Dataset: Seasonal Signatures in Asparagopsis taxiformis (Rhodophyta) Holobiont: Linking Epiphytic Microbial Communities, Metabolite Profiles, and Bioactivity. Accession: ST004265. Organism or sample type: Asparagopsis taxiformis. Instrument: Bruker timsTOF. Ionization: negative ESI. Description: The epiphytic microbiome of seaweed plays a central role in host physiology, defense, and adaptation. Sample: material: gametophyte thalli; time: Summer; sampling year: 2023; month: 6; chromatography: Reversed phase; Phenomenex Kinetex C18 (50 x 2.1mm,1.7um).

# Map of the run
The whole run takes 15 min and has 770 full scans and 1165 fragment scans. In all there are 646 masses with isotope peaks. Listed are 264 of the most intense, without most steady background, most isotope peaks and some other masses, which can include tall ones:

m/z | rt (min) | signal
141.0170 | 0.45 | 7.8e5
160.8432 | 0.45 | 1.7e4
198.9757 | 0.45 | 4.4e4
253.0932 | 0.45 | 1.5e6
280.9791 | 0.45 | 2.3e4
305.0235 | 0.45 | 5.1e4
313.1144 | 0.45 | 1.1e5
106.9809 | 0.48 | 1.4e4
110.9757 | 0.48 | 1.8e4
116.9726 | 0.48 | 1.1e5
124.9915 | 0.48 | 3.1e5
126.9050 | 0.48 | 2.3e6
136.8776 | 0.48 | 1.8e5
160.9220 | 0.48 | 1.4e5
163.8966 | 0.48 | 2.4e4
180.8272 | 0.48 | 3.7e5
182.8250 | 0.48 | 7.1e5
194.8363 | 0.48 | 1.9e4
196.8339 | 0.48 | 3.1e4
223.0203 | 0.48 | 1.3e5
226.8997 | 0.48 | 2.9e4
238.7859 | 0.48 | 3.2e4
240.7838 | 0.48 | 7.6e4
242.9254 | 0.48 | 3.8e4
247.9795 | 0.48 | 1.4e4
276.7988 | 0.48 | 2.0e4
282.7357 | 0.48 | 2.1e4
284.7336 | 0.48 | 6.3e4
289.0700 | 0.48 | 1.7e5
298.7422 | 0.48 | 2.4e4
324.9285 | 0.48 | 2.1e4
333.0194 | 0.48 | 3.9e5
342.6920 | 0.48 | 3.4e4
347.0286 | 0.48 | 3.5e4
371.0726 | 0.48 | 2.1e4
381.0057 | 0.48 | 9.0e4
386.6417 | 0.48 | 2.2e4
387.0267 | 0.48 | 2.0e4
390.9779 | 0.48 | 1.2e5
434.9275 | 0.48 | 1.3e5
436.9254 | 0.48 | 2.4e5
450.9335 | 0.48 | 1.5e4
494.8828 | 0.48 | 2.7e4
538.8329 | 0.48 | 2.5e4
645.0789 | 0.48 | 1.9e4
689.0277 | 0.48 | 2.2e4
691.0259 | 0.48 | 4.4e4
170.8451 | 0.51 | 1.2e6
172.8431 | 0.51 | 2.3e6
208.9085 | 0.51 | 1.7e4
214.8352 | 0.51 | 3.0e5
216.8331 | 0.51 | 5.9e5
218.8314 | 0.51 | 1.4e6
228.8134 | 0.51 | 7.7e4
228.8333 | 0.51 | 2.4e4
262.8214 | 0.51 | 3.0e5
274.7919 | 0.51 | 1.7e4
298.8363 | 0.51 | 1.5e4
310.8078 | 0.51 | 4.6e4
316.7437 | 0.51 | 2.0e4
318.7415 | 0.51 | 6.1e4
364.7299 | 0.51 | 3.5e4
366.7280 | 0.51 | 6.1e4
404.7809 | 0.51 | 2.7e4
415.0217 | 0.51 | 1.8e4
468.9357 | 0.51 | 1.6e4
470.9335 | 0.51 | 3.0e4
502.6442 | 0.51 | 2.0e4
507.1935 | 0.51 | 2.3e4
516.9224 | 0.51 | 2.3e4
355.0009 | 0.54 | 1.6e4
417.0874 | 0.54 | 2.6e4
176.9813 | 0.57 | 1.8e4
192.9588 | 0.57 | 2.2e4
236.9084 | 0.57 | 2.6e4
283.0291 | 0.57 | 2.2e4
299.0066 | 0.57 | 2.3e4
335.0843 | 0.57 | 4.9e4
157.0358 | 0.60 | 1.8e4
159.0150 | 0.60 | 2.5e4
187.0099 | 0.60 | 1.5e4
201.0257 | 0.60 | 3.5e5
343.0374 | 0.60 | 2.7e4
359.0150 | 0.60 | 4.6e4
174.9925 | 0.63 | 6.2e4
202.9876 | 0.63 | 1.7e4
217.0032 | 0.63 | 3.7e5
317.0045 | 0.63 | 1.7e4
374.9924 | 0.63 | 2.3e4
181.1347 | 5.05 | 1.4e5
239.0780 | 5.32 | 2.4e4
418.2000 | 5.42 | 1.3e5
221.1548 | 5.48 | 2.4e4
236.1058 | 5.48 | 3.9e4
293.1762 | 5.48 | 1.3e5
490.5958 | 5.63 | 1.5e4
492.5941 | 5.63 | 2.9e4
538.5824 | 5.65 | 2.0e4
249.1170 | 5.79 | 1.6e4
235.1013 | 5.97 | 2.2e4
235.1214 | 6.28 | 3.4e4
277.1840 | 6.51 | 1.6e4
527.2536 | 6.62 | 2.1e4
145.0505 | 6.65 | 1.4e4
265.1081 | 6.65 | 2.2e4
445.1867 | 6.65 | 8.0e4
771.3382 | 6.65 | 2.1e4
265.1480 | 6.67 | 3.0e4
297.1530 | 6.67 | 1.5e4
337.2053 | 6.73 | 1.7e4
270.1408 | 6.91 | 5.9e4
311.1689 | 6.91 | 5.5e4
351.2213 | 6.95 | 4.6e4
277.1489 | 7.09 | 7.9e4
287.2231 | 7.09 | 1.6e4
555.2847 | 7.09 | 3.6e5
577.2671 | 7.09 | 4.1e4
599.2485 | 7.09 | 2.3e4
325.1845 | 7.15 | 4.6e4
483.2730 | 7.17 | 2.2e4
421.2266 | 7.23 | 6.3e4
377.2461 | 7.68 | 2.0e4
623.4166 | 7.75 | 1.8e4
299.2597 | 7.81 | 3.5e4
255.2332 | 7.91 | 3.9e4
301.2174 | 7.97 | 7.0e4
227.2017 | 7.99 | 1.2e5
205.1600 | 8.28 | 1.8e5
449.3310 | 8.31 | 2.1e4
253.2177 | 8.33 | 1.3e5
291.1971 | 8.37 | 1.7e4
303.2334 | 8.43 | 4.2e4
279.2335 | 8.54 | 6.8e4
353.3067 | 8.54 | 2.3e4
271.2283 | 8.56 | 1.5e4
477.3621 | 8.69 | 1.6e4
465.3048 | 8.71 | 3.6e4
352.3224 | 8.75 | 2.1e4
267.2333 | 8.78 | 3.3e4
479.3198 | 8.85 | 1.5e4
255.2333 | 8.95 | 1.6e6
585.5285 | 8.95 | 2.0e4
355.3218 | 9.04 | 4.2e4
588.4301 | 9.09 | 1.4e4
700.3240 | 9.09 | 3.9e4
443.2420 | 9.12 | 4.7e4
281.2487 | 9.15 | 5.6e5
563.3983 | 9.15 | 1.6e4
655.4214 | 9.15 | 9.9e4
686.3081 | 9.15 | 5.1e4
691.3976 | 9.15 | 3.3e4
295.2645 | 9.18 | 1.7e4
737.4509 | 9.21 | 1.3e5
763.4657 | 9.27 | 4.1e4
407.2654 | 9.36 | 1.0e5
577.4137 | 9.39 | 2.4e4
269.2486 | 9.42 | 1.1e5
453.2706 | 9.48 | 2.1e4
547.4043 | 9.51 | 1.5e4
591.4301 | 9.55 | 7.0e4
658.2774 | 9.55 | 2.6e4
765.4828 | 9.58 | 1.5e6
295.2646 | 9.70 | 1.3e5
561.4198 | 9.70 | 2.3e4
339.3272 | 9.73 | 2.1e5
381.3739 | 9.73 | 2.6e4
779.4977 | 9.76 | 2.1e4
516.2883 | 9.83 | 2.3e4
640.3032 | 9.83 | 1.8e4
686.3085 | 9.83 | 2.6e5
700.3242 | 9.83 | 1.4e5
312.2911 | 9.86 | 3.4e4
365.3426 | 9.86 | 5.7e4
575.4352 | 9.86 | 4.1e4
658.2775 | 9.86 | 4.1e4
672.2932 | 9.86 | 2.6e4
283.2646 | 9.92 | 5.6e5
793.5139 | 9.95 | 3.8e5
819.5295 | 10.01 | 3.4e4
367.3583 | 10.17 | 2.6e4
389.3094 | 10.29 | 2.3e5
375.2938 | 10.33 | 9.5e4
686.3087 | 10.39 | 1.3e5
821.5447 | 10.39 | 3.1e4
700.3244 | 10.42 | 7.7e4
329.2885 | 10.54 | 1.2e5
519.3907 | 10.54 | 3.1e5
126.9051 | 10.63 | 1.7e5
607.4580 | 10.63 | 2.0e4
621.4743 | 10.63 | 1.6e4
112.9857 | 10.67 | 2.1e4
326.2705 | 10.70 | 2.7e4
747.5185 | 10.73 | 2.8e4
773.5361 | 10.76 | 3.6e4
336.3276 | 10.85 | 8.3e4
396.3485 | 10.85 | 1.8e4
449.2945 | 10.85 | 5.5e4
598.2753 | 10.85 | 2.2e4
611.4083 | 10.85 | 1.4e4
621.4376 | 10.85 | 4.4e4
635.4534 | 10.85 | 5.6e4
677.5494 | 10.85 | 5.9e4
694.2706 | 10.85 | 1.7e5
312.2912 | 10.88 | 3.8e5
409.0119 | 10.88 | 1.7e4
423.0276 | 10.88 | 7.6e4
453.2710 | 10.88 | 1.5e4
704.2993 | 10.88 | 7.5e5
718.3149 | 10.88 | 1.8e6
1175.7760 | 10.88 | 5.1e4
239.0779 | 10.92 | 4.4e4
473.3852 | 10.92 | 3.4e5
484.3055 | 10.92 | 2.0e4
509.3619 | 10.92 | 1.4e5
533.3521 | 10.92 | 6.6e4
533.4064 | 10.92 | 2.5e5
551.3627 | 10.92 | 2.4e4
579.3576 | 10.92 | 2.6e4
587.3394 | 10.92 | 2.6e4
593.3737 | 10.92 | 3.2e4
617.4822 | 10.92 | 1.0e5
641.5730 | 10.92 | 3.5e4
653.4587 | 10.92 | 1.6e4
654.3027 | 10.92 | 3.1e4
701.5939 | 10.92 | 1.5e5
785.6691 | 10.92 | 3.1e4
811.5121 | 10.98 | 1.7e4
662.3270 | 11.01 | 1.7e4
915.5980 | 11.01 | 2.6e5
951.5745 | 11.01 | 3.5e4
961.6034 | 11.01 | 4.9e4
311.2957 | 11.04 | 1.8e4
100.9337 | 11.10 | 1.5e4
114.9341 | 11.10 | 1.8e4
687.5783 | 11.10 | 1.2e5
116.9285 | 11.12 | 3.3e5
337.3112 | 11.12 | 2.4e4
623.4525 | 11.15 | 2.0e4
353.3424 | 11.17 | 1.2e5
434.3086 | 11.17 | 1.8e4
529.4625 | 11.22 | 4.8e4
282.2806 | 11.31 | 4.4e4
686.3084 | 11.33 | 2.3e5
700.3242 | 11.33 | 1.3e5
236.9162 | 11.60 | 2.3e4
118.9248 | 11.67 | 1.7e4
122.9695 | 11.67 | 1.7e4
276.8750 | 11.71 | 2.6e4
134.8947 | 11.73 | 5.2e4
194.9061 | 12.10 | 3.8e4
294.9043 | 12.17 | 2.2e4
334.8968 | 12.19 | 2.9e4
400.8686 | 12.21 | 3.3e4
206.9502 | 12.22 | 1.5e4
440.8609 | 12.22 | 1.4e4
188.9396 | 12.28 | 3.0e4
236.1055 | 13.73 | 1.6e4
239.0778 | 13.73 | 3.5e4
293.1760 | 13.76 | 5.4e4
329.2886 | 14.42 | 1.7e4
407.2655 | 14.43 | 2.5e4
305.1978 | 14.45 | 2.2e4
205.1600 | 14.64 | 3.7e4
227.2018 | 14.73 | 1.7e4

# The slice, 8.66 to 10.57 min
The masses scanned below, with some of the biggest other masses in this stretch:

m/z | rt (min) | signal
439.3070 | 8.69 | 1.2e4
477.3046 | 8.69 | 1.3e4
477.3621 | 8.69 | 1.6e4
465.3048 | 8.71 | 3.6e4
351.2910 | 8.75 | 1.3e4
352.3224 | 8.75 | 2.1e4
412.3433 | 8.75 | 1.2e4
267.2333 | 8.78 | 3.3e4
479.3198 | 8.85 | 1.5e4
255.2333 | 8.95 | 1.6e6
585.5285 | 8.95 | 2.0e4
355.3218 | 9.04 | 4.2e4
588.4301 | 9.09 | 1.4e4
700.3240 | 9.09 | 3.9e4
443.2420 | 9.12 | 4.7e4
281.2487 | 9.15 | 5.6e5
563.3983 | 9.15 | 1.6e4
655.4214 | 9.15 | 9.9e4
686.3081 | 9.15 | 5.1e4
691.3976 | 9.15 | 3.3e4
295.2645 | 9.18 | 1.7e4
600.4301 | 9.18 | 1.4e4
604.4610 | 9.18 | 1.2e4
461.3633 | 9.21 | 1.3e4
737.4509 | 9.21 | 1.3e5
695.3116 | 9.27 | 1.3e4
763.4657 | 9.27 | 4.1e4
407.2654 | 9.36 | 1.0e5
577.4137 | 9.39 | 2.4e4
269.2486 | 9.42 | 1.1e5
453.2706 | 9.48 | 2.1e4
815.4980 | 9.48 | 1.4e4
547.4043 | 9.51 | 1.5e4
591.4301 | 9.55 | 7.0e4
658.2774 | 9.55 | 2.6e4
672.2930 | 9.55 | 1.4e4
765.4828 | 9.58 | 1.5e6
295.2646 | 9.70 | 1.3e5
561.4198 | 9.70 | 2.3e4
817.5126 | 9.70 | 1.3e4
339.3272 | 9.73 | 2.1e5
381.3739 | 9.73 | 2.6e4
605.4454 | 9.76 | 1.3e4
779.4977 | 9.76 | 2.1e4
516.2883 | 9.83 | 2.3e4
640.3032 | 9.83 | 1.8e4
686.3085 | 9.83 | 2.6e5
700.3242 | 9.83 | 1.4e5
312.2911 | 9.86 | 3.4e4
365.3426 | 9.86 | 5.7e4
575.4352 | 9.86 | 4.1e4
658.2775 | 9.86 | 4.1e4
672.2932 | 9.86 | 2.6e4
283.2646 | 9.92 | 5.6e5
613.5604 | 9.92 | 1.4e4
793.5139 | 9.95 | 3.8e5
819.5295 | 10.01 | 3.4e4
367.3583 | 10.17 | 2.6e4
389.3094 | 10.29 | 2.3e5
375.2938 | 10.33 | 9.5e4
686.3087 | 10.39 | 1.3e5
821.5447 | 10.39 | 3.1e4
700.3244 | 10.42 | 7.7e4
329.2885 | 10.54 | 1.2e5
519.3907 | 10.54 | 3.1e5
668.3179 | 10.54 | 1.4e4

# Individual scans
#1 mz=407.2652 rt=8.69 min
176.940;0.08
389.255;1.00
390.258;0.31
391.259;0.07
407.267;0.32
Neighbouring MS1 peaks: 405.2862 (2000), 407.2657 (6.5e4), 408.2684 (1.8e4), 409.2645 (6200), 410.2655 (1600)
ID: Ion formula probably C20H39O8-. This scan alone may not settle the call. (p = 0.79).
Assigned peaks:
  389.255: C20H37O7- loss of H2O
  407.267: C20H39O8- precursor

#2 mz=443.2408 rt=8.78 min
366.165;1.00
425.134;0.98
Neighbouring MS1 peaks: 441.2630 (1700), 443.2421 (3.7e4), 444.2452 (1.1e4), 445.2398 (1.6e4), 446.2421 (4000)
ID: Ion formula probably C20H40ClO8-. Another ion of the same compound would help confirm this. Some main peaks are unassigned, so the spectrum may be mixed.

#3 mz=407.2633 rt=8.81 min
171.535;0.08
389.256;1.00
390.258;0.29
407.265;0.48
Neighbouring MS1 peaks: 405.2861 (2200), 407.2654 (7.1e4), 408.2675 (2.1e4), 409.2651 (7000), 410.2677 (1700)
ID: Ion formula probably C20H39O8-. This scan alone may not settle the call. (p = 0.82).
Assigned peaks:
  389.256: C20H37O7- loss of H2O
  407.265: C20H39O8- precursor

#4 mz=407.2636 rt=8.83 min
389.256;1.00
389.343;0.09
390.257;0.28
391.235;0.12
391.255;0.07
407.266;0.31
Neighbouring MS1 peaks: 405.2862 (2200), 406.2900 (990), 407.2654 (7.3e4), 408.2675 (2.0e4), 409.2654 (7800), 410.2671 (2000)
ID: Ion formula probably C20H39O8-. This scan alone may not settle the call. (p = 0.79).
Assigned peaks:
  389.256: C20H37O7- loss of H2O
  391.235: C19H35O8- loss of CH4
  407.266: C20H39O8- precursor

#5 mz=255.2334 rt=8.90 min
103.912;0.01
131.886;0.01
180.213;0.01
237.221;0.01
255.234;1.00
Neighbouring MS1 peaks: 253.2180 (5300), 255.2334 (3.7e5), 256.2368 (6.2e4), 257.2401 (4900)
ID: Ion formula probably C16H31O2-. This scan alone may not settle the call.

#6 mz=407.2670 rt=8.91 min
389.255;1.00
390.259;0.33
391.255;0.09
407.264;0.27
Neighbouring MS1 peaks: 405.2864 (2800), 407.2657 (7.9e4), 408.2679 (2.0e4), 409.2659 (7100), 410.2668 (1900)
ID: Ion formula probably C20H39O8-. This scan alone may not settle the call. (p = 0.79).
Assigned peaks:
  389.255: C20H37O7- loss of H2O
  407.264: C20H39O8- precursor

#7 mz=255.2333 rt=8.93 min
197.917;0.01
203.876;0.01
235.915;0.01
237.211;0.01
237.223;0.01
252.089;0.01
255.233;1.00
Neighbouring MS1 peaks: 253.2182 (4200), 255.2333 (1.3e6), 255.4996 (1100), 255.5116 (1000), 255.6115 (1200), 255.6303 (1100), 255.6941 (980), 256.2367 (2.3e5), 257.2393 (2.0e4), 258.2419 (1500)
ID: Ion formula probably C16H31O2-.

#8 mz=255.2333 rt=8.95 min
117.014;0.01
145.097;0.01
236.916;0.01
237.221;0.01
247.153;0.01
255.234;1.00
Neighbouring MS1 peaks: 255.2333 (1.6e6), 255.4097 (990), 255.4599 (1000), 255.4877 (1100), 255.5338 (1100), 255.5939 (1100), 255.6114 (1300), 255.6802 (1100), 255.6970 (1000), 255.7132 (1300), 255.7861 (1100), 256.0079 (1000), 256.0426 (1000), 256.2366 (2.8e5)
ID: Composition C16H31O2-; not identified further. This scan alone may not settle the call.

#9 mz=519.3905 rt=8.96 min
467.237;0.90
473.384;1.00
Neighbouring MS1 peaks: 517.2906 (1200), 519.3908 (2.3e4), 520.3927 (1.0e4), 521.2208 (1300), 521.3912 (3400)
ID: Ion formula probably C28H55O8-. (p = 0.67).
Assigned peaks:
  473.384: C27H53O6- loss of CH2O2

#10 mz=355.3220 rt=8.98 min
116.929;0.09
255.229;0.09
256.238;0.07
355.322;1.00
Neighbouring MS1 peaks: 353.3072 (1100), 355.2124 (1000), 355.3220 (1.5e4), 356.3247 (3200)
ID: Composition C22H43O3-; not identified further. This scan alone may not settle the call.

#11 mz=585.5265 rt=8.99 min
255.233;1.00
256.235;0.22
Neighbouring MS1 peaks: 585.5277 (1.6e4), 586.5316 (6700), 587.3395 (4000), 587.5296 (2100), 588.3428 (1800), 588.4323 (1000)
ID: Formula candidates: C39H69O3- 0.61. If right, neutral C39H70O3, [M-H]-.

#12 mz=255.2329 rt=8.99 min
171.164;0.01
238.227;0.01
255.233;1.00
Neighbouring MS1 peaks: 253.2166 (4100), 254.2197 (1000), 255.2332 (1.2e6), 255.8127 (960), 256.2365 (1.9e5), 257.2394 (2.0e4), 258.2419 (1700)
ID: Composition C16H31O2-; not identified further. This scan alone may not settle the call.

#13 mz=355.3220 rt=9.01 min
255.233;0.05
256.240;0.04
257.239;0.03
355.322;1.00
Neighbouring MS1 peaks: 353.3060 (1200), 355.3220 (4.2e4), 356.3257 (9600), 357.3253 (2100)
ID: Ion C22H43O3-, likely [M-H]- of C22H44O3; structure open.

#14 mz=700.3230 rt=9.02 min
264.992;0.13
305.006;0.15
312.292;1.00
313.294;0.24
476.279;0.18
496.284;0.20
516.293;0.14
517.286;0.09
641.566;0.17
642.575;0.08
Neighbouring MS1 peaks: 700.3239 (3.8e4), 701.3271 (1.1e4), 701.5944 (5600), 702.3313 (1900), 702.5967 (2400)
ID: Formula candidates: C40H47FN3O5S- 0.17.

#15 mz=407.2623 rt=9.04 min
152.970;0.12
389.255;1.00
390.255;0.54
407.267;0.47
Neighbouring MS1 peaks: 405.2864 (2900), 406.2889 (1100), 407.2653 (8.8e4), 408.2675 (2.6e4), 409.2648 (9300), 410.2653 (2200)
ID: Ion formula probably C24H39O3S-. This scan alone may not settle the call.

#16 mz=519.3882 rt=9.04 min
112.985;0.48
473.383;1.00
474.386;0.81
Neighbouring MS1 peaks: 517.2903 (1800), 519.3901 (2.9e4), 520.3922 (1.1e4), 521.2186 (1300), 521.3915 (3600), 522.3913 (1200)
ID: Composition C28H55O8-; not identified further. This scan alone may not settle the call. Some main peaks are unassigned, so the spectrum may be mixed.

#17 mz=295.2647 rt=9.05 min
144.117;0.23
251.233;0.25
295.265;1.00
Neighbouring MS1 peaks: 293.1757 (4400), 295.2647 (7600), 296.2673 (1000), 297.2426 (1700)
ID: Ion formula probably C19H35O2-. This scan alone may not settle the call.

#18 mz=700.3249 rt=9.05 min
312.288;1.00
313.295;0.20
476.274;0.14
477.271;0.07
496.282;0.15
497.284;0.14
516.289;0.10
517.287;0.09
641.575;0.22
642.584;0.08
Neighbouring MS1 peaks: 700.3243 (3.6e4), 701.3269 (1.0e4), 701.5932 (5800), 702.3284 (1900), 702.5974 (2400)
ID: No confident match or formula.

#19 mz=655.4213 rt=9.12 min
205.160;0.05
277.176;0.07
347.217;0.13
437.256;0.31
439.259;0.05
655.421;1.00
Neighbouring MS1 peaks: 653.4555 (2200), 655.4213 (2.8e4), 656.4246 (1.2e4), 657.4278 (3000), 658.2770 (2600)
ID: Ion C39H59O8-, likely [M-H]- of C39H60O8; structure open. (p = 0.75). Likely class: Benzene and substituted derivatives. This scan alone may not settle the call.
Assigned peaks:
  205.160: C14H21O-
  437.256: C24H37O7-
  655.421: C39H59O8- precursor
Possible structures for C39H60O8 [M-H]- (probability):
  CC(C)(C)c1cc(CCC(=O)OCC(CO)(CO)COC(=O)CCc2cc(C(C)(C)C)c(O)c(C(C)(C)C)c2)cc(C(C)(C)C)c1O, p=0.32
  CC(C)(C)c1cc(CCC(=O)OCOCCCOCOC(=O)CCc2cc(C(C)(C)C)c(O)c(C(C)(C)C)c2)cc(C(C)(C)C)c1O, p=0.04
  CC(COCOC(=O)CCc1cc(C(C)(C)C)c(O)c(C(C)(C)C)c1)OCOC(=O)CCc1cc(C(C)(C)C)c(O)c(C(C)(C)C)c1, p=0.03
  CC(C)(C)c1cc(CCC(=O)OCC(C)(COC(=O)CCc2cc(C(C)(C)C)c(O)c(C(C)(C)C)c2)C(O)O)cc(C(C)(C)C)c1O, p=0.03
  something else, p=0.58

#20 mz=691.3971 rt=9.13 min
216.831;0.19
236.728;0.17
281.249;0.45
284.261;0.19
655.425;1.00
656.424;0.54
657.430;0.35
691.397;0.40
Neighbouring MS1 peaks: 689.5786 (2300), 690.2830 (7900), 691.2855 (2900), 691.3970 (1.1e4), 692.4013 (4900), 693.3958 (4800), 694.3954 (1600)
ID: Appears at about the same time as scan 19, and the two masses fit one molecule, C39H60O8, as [M-H]- there and [M+Cl]- here. That would make the ion C39H60ClO8-.

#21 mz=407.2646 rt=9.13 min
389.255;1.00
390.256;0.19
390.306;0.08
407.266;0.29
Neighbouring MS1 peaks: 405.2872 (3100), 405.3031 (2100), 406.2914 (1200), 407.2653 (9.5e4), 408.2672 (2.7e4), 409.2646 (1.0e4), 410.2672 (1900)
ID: Ion formula probably C20H39O8-. (p = 0.54).
Assigned peaks:
  389.255: C20H37O7- loss of H2O
  407.266: C20H39O8- precursor

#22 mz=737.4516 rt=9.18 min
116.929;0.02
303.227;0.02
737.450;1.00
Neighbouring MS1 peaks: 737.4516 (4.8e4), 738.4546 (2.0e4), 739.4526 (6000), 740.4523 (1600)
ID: Ion formula probably C37H69O12S-. This scan alone may not settle the call.

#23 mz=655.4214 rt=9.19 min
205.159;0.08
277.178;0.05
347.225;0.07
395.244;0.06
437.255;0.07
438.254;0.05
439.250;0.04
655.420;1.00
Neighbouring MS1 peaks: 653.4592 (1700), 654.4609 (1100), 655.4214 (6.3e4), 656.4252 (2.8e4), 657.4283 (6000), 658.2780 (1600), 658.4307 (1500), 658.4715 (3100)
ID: Ion C39H59O8-, likely [M-H]- of C39H60O8; structure open. (p = 0.95). Likely class: Benzene and substituted derivatives.
Assigned peaks:
  205.159: C14H21O-
  395.244: C22H35O6-
  437.255: C24H37O7-
  439.250: C27H35O5-
  655.420: C39H59O8- precursor
Possible structures for C39H60O8 [M-H]- (probability):
  CC(C)(C)c1cc(CCC(=O)OCC(CO)(CO)COC(=O)CCc2cc(C(C)(C)C)c(O)c(C(C)(C)C)c2)cc(C(C)(C)C)c1O, p=0.58
  something else, p=0.42

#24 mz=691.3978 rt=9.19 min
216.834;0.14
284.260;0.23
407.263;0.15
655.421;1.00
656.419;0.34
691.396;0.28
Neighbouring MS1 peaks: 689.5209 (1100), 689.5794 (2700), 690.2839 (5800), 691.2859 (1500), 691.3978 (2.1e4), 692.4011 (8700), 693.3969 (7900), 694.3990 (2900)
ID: Comes out with scan 19, and the two masses fit one molecule, C39H60O8, as [M-H]- there and [M+Cl]- here. The ion is then C39H60ClO8-.
Assigned peaks:
  655.421: C39H59O8- loss of HCl
  691.396: C39H60ClO8- precursor

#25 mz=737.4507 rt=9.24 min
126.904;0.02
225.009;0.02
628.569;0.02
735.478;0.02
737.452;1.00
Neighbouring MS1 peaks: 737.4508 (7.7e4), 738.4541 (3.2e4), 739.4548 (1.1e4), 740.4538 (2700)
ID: Ion formula probably C37H69O12S-. This scan alone may not settle the call.

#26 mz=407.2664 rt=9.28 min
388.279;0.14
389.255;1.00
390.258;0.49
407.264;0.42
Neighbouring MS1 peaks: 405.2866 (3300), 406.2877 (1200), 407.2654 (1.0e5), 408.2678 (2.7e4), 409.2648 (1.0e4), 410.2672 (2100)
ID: Composition C20H39O8-; not identified further. This scan alone may not settle the call. (p = 0.91).
Assigned peaks:
  389.255: C20H37O7- loss of H2O
  407.264: C20H39O8- precursor

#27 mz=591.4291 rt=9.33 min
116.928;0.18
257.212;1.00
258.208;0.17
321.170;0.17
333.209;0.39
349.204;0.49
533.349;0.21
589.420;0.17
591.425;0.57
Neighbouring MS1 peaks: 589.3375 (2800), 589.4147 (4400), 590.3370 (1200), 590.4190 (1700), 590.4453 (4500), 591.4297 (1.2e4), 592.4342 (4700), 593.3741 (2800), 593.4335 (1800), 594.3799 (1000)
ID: Formula candidates: C35H59O7- 0.19.

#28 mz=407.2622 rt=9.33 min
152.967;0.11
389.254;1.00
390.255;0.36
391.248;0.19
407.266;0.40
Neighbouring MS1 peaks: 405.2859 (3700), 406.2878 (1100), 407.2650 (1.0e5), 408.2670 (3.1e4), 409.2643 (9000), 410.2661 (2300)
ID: Ion formula probably C24H39O3S-. This scan alone may not settle the call.

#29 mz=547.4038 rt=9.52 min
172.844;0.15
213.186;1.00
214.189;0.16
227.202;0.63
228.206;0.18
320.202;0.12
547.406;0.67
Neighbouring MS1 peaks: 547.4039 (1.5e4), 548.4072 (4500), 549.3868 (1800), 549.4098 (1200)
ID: Formula candidates: C30H59O6S- 0.24.

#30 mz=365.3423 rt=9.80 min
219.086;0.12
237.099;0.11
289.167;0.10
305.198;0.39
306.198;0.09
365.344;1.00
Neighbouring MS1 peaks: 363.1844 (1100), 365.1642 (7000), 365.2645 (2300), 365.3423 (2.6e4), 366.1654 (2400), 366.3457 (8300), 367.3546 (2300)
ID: Ion formula probably C24H45O2-.

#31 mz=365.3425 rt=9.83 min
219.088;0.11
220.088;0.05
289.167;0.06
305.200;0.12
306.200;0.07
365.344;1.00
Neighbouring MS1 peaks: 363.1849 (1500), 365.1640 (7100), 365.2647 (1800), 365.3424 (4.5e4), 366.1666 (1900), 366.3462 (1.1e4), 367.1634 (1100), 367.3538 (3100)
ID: Ion formula probably C24H45O2-.

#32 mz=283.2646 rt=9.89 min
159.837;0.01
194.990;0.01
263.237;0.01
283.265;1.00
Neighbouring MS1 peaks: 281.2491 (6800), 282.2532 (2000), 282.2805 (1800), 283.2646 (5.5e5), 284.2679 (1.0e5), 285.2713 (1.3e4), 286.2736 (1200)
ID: Composition C18H35O2-; not identified further. This scan alone may not settle the call.

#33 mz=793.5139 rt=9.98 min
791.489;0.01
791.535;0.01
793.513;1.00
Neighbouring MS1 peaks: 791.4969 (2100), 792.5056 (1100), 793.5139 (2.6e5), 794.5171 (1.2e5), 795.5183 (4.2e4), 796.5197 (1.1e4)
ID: Composition C41H77O12S-; not identified further. This scan alone may not settle the call.

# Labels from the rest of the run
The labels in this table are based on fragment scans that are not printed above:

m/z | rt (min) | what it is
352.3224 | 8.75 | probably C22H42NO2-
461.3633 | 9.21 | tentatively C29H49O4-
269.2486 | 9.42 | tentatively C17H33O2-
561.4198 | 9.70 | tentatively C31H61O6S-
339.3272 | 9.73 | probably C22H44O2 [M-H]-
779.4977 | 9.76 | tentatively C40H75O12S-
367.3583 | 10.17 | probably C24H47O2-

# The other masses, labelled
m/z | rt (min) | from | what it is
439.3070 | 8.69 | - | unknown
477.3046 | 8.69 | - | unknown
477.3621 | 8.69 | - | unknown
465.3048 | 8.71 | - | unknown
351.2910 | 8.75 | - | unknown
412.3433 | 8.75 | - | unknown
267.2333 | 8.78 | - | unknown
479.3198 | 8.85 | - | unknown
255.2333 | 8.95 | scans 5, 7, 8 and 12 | tentatively C16H31O2-
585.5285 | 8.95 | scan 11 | unknown
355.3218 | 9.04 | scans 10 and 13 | probably C22H44O3 [M-H]-
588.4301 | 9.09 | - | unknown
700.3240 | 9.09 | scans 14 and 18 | unknown
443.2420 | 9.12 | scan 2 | tentatively C20H40ClO8- (the spectrum may be mixed)
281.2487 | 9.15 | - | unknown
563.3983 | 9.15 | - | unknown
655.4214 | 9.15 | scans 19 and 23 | probably C39H60O8 [M-H]-
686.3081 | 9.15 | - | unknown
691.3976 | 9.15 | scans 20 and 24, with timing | probably [M+Cl]- of the molecule that gives 655.4214 (C39H60O8)
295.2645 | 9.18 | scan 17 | tentatively C19H35O2-
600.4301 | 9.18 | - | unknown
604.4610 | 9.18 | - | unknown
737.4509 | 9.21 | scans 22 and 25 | tentatively C37H69O12S-
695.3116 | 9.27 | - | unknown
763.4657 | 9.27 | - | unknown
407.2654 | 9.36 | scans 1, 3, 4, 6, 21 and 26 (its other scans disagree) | tentatively C20H39O8-
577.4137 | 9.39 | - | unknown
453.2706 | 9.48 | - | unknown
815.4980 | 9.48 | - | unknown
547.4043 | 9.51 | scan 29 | unknown
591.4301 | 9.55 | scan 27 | unknown
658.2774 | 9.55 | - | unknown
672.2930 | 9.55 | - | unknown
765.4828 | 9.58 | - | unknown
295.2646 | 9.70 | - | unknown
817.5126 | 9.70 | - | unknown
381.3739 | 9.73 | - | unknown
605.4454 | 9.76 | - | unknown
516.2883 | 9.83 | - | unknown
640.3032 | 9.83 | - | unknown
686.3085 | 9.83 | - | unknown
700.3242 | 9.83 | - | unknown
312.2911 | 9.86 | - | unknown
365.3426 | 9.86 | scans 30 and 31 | tentatively C24H45O2-
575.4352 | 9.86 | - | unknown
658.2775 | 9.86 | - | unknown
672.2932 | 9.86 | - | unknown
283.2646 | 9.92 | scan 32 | probably C18H35O2-
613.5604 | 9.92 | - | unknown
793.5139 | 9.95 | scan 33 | probably C41H77O12S-
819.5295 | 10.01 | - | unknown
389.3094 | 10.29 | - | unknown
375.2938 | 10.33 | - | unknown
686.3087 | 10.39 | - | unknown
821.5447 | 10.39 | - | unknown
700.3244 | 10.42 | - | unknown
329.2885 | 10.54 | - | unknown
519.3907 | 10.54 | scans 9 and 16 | tentatively C28H55O8-
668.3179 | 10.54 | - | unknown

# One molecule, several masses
- At 9.15 min, 2 masses probably come from one molecule, C39H60O8: 655.4214 [M-H]- and 691.3976 [M+Cl]-.